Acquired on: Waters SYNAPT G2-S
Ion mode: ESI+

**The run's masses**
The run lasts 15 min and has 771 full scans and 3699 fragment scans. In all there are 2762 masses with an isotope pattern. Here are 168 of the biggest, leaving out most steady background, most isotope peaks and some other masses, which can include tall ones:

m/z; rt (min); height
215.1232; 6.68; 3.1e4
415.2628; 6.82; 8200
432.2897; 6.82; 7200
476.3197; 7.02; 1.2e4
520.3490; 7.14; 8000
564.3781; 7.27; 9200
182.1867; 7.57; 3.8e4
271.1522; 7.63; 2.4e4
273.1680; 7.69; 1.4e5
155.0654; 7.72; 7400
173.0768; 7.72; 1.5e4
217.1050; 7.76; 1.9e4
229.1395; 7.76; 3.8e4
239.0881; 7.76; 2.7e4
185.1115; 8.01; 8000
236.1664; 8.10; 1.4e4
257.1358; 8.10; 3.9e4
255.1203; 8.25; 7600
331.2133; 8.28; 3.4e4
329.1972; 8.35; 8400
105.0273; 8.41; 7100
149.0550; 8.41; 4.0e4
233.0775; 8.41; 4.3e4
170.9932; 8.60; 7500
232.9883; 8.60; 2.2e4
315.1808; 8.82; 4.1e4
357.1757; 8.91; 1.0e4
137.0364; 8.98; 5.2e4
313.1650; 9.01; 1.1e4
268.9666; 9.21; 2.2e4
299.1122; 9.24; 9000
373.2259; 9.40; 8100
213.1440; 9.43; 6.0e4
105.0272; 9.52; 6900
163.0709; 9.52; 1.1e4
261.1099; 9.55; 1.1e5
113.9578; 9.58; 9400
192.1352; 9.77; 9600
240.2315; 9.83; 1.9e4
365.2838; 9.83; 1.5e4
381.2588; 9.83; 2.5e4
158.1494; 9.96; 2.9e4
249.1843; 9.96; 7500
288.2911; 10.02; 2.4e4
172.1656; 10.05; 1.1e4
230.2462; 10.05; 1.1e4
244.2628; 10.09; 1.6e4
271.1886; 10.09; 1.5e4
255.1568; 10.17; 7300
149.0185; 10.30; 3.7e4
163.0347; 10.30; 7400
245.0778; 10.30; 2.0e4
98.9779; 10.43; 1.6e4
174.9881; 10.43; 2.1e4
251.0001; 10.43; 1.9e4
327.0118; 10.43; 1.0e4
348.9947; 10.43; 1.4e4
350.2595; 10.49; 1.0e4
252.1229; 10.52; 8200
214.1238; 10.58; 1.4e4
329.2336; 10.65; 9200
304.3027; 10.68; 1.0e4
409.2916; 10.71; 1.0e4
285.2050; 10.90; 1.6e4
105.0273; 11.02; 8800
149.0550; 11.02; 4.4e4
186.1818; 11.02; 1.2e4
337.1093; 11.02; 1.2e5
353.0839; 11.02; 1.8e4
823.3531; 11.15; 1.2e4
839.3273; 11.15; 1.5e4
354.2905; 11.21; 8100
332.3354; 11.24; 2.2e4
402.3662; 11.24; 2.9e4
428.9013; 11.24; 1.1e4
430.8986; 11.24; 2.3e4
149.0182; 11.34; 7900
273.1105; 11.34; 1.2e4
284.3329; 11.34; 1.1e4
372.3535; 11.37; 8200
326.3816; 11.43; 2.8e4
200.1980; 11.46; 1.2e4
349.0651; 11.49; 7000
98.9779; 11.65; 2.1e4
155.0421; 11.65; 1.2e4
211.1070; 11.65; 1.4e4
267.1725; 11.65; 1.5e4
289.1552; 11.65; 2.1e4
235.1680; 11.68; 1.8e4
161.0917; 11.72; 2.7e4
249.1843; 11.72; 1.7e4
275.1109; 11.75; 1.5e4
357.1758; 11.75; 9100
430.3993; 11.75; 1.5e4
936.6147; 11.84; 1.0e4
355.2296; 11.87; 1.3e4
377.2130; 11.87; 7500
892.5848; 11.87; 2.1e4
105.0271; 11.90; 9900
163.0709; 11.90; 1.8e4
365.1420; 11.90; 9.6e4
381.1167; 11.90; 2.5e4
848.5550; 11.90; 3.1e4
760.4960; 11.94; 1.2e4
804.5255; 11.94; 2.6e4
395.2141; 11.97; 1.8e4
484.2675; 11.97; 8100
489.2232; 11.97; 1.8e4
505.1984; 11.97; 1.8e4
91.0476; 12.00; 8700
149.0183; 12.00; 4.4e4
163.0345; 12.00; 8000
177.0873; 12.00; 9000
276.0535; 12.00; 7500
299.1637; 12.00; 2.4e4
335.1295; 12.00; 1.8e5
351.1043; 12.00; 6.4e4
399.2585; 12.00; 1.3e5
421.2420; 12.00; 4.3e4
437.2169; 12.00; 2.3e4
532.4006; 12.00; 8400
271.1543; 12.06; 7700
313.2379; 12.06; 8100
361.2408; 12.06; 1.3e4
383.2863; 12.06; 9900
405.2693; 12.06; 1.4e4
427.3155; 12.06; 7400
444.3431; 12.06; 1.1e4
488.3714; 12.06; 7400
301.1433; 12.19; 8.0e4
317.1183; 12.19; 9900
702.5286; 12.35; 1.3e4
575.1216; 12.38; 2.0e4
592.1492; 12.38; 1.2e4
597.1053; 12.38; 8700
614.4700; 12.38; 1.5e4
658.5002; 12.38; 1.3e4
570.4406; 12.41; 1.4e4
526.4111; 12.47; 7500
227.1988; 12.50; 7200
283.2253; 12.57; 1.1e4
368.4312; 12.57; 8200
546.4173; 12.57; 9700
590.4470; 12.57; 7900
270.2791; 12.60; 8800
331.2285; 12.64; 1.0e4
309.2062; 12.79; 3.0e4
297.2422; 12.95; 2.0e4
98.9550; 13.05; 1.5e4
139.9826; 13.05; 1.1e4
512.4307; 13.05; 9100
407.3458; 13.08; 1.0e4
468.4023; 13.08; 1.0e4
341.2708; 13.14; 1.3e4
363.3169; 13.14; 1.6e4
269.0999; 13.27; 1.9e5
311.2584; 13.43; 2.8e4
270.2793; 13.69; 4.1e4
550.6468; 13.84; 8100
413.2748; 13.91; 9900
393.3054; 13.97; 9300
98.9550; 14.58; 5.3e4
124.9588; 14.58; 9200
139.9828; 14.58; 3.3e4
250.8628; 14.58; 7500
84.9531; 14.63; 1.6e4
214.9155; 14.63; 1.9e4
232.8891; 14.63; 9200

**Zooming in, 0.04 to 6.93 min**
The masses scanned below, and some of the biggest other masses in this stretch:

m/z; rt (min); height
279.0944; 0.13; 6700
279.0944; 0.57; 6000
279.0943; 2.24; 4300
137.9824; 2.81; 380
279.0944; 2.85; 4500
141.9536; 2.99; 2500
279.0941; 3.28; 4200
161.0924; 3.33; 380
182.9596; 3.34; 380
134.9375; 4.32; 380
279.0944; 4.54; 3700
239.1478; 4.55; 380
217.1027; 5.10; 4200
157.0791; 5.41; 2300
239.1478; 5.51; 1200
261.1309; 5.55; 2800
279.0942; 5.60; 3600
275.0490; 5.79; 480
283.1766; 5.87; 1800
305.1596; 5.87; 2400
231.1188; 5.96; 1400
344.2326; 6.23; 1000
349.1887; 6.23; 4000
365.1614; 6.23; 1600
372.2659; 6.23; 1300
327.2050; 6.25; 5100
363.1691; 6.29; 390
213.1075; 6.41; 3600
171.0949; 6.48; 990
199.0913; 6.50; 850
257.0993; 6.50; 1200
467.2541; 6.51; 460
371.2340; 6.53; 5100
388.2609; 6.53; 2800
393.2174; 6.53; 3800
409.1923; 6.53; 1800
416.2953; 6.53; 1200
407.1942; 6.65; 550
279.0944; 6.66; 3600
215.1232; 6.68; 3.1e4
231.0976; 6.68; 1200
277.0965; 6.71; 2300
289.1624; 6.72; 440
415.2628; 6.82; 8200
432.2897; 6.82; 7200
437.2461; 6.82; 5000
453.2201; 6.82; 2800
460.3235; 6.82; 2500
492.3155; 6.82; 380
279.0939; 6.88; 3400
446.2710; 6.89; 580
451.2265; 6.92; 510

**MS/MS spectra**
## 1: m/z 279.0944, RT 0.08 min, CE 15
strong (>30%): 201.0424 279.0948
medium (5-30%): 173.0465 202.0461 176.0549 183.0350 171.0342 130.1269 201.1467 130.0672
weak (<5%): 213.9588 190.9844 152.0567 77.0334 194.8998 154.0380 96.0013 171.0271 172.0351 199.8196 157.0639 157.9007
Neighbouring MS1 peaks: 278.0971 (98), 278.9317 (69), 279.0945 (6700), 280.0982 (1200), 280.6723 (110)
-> Ion formula C18H16OP+; adduct and structure open. This scan alone may not settle the call. Some main peaks are unassigned, so the spectrum may be mixed.

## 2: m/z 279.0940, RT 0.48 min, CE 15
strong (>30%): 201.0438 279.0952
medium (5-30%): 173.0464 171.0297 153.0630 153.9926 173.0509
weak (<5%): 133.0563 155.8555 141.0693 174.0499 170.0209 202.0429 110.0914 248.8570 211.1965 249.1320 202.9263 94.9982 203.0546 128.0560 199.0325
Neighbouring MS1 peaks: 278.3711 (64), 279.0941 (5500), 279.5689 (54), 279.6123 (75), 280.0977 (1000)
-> Likely formula C18H15OP ([M+H]+, ion C18H16OP+). This scan alone may not settle the call. Confidence 0.93.
Fragment ions:
- 201.0438 C12H10OP+ loss of C6H6
- 279.0952 C18H16OP+ precursor
Ranked candidates for C18H15OP [M+H]+:
- Triphenylphosphine oxide, O=P(c1ccccc1)(c1ccccc1)c1ccccc1 (10%)
- none of these (90%)

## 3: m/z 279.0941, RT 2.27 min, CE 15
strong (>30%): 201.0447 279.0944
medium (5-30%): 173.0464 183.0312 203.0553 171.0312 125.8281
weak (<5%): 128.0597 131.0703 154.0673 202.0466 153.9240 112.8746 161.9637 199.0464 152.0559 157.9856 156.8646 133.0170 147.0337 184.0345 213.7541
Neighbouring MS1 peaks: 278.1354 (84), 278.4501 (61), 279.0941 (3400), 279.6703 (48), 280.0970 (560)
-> Likely Triphenylphosphine oxide, O=P(c1ccccc1)(c1ccccc1)c1ccccc1 (C18H15OP, [M+H]+). This scan alone may not settle the call. Confidence 0.81.
Fragment ions:
- 201.0447 C12H10OP+ (*P(=O)(c1ccccc1)c1ccccc1)
- 279.0944 C18H16OP+ precursor
Ranked candidates for C18H15OP [M+H]+:
- Triphenylphosphine oxide, O=P(c1ccccc1)(c1ccccc1)c1ccccc1 (81%)
- none of these (19%)

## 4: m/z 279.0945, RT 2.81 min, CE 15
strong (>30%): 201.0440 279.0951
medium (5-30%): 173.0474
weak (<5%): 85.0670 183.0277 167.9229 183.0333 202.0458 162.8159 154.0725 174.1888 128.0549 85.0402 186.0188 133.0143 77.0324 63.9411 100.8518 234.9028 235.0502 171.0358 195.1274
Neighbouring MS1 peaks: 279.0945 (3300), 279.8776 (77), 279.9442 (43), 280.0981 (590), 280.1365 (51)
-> Likely formula C18H15OP ([M+H]+, ion C18H16OP+). This scan alone may not settle the call. Confidence 0.93.
Fragment ions:
- 201.0440 C12H10OP+ loss of C6H6
- 279.0951 C18H16OP+ precursor
Ranked candidates for C18H15OP [M+H]+:
- Triphenylphosphine oxide, O=P(c1ccccc1)(c1ccccc1)c1ccccc1 (10%)
- none of these (90%)

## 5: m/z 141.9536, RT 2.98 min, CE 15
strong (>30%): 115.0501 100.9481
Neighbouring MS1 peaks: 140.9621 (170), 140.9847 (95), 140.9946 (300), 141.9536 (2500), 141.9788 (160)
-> Likely inorganic or metal-containing ion. This scan alone may not settle the call. Confidence 0.78.

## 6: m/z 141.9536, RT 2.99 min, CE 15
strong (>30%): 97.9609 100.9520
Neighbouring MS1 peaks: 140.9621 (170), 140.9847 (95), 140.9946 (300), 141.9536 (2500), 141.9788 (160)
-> Likely inorganic or metal-containing ion. Confidence 0.80.

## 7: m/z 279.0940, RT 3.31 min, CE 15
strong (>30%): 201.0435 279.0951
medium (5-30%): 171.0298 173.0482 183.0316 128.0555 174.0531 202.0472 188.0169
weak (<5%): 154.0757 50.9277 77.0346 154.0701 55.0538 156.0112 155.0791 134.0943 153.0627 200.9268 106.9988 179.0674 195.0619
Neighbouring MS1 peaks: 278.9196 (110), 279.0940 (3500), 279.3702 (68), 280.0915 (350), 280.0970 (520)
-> Likely formula C18H15OP ([M+H]+, ion C18H16OP+). Confidence 0.93. Likely class: Benzene and substituted derivatives. This scan alone may not settle the call.
Fragment ions:
- 201.0435 C12H10OP+ loss of C6H6
- 279.0951 C18H16OP+ precursor
Ranked candidates for C18H15OP [M+H]+:
- Triphenylphosphine oxide, O=P(c1ccccc1)(c1ccccc1)c1ccccc1 (10%)
- none of these (90%)

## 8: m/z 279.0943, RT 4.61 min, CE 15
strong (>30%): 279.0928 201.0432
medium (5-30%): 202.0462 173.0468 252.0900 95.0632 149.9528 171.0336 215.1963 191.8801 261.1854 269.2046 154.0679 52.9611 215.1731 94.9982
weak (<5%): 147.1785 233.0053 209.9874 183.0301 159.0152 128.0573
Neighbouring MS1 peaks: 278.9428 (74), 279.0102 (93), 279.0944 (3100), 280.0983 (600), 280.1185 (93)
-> [M+H]+ of C18H15OP; best candidate, uncertain: Triphenylphosphine oxide, O=P(c1ccccc1)(c1ccccc1)c1ccccc1. Confidence 0.62.
Fragment ions:
- 201.0432 C12H10OP+ loss of C6H6
- 279.0928 C18H16OP+ precursor
Ranked candidates for C18H15OP [M+H]+:
- Triphenylphosphine oxide, O=P(c1ccccc1)(c1ccccc1)c1ccccc1 (62%)
- none of these (38%)

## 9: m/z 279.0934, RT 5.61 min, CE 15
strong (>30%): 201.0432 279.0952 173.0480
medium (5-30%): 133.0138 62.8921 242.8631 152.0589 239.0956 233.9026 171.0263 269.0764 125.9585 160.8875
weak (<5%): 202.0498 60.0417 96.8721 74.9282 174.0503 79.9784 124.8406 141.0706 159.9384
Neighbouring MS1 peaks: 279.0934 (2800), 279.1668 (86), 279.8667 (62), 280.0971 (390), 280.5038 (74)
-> [M+H]+ of C18H15OP; best candidate, uncertain: Triphenylphosphine oxide, O=P(c1ccccc1)(c1ccccc1)c1ccccc1. Confidence 0.62. Likely class: Benzene and substituted derivatives.
Fragment ions:
- 201.0432 C12H10OP+ loss of C6H6
- 279.0952 C18H16OP+ precursor
Ranked candidates for C18H15OP [M+H]+:
- Triphenylphosphine oxide, O=P(c1ccccc1)(c1ccccc1)c1ccccc1 (62%)
- none of these (38%)

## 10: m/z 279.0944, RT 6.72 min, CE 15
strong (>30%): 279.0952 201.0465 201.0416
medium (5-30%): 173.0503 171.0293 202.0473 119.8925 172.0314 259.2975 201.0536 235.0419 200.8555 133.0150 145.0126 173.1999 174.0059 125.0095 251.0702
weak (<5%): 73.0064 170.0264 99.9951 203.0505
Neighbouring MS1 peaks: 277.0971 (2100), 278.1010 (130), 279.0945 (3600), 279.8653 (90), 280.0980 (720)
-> [M+H]+ of C18H15OP; best candidate, uncertain: Triphenylphosphine oxide, O=P(c1ccccc1)(c1ccccc1)c1ccccc1.

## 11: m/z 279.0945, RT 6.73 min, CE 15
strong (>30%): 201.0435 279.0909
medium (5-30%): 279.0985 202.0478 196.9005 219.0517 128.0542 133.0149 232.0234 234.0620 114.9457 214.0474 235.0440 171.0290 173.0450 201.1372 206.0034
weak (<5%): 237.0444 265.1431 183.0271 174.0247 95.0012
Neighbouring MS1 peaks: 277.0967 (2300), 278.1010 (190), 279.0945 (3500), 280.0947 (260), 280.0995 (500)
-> [M+H]+ of C18H15OP; best candidate, uncertain: Triphenylphosphine oxide, O=P(c1ccccc1)(c1ccccc1)c1ccccc1. Confidence 0.62.
Fragment ions:
- 201.0435 C12H10OP+ loss of C6H6
- 237.0444 C15H10OP+ loss of C3H6
- 279.0909 C18H16OP+ precursor
Ranked candidates for C18H15OP [M+H]+:
- Triphenylphosphine oxide, O=P(c1ccccc1)(c1ccccc1)c1ccccc1 (62%)
- none of these (38%)

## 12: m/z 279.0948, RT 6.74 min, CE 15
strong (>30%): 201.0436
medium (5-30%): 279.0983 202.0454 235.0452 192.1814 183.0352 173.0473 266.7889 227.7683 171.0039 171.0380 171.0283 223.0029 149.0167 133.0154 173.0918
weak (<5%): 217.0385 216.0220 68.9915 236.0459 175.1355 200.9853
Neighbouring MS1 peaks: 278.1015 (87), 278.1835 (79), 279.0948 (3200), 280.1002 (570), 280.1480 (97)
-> [M+H]+ of C18H15OP; best candidate, uncertain: Triphenylphosphine oxide, O=P(c1ccccc1)(c1ccccc1)c1ccccc1. Confidence 0.62. Likely class: Benzene and substituted derivatives.
Fragment ions:
- 201.0436 C12H10OP+ loss of C6H6
Ranked candidates for C18H15OP [M+H]+:
- Triphenylphosphine oxide, O=P(c1ccccc1)(c1ccccc1)c1ccccc1 (62%)
- none of these (38%)

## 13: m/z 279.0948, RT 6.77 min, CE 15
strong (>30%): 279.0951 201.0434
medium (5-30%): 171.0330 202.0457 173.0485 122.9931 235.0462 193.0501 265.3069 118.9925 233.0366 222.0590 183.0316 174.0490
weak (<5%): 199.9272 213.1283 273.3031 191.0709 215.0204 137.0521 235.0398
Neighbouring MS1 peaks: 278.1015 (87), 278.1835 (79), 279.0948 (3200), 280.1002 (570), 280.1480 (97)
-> Likely formula C18H15OP ([M+H]+, ion C18H16OP+). This scan alone may not settle the call. Confidence 0.93.
Fragment ions:
- 201.0434 C12H10OP+ loss of C6H6
- 279.0951 C18H16OP+ precursor
Ranked candidates for C18H15OP [M+H]+:
- Triphenylphosphine oxide, O=P(c1ccccc1)(c1ccccc1)c1ccccc1 (10%)
- none of these (90%)

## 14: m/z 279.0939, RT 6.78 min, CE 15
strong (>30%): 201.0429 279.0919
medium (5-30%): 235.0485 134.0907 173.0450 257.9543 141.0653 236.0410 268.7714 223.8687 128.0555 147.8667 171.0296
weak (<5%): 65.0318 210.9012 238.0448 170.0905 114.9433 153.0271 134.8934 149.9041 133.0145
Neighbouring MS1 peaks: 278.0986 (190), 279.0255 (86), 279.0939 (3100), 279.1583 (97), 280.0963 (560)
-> Ion formula probably C18H16OP+. Some main peaks are unassigned, so the spectrum may be mixed.

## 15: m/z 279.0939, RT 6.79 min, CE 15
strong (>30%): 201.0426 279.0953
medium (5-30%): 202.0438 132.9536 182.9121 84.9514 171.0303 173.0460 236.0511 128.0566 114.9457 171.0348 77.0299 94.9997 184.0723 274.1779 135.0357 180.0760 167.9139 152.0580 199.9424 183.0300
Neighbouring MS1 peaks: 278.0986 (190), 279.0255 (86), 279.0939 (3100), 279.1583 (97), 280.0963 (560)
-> Ion formula C18H16OP+; adduct and structure open. Some main peaks are unassigned, so the spectrum may be mixed.

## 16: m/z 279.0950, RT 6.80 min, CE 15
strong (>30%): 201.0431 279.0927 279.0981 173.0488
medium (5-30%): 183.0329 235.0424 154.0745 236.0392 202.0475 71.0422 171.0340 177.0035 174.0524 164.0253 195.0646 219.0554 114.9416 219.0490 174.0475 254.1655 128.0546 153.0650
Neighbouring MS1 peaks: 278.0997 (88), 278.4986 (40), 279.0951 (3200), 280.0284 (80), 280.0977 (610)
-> Ion formula C18H16OP+; adduct and structure open.

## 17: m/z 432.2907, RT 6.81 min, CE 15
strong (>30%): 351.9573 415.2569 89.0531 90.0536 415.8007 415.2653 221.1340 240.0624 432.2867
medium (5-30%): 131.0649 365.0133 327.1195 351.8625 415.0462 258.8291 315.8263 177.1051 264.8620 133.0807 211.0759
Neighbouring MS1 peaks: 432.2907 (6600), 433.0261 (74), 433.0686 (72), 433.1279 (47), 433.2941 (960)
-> Losses from the precursor: NH3 to 415.2653. No confident formula. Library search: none.

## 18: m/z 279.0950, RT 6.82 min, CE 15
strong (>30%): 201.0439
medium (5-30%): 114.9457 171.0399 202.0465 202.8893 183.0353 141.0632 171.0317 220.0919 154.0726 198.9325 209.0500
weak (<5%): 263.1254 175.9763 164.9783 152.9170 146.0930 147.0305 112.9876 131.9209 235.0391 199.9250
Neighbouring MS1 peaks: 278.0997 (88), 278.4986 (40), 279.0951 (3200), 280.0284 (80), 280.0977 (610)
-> Best structure, with high confidence: Triphenylphosphine oxide, O=P(c1ccccc1)(c1ccccc1)c1ccccc1 (C18H15OP, [M+H]+). This scan alone may not settle the call. Confidence 0.93.
Fragment ions:
- 201.0439 C12H10OP+ (*P(=O)(c1ccccc1)c1ccccc1)
Ranked candidates for C18H15OP [M+H]+:
- Triphenylphosphine oxide, O=P(c1ccccc1)(c1ccccc1)c1ccccc1 (93%)
- none of these (7%)

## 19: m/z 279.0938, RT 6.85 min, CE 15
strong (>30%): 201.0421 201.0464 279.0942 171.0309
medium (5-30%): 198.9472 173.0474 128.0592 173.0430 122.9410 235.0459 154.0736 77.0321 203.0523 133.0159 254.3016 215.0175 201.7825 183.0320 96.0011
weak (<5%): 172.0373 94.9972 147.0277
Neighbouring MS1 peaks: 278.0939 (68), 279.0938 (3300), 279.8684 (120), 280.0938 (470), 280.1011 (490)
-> Ion formula C18H16OP+; adduct and structure open. This scan alone may not settle the call. Some main peaks are unassigned, so the spectrum may be mixed.

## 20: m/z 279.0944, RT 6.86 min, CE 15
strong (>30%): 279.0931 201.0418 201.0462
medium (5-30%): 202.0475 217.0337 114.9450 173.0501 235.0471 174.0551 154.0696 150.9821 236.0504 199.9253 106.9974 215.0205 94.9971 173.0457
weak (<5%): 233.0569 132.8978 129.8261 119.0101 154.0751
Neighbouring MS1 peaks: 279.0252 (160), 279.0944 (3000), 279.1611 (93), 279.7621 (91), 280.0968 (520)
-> Ion formula probably C18H16OP+.

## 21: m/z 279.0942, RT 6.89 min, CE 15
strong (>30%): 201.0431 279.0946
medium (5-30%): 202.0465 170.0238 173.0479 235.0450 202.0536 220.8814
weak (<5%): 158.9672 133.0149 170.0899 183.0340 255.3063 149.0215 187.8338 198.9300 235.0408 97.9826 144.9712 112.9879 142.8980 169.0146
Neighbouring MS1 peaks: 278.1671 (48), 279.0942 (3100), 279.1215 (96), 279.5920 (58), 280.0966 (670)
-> Ion formula C18H16OP+; adduct and structure open. This scan alone may not settle the call. Some main peaks are unassigned, so the spectrum may be mixed.

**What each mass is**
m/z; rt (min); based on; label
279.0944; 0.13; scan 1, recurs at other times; probably C18H16OP+ (the spectrum may be mixed) (perhaps background, or a peak's tail)
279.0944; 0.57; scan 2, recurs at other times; probably C18H15OP [M+H]+ (perhaps background, or a peak's tail)
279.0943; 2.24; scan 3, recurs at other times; likely Triphenylphosphine oxide, C18H15OP [M+H]+, usually a lab contaminant (perhaps background, or a peak's tail)
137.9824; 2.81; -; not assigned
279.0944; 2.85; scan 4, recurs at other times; probably C18H15OP [M+H]+ (perhaps background, or a peak's tail)
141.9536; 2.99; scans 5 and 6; probably an inorganic or metal-containing ion
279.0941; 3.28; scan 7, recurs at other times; probably C18H15OP [M+H]+ (perhaps background, or a peak's tail)
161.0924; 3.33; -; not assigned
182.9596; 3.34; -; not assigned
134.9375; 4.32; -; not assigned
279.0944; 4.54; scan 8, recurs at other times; tentatively Triphenylphosphine oxide, C18H15OP [M+H]+, usually a lab contaminant (perhaps background, or a peak's tail)
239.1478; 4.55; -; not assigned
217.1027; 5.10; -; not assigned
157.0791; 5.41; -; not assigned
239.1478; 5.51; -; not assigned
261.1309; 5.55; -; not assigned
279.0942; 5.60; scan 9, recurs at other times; tentatively Triphenylphosphine oxide, C18H15OP [M+H]+, usually a lab contaminant (perhaps background, or a peak's tail)
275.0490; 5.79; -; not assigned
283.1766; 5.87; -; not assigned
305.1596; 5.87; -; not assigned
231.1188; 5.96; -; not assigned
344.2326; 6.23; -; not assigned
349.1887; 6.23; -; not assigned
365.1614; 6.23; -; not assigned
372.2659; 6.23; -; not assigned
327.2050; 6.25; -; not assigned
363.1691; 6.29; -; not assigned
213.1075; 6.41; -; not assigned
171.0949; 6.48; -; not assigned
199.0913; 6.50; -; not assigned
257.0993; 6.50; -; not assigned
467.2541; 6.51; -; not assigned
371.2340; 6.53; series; likely a PEG-type polymer or detergent, one of a series 44.026 Da apart in neutral mass
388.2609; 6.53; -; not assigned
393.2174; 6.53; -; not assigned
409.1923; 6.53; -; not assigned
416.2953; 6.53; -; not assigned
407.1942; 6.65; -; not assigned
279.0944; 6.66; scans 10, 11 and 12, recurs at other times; tentatively Triphenylphosphine oxide, C18H15OP [M+H]+, usually a lab contaminant (perhaps background, or a peak's tail)
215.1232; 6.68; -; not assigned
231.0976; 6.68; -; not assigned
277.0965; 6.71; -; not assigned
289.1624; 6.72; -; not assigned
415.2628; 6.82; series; likely a PEG-type polymer or detergent, one of a series 44.026 Da apart in neutral mass
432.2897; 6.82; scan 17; not assigned
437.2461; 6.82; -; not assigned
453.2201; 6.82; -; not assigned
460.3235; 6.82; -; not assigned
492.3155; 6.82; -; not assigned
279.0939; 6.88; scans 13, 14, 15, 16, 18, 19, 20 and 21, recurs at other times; likely Triphenylphosphine oxide, C18H15OP [M+H]+, usually a lab contaminant (perhaps background, or a peak's tail)
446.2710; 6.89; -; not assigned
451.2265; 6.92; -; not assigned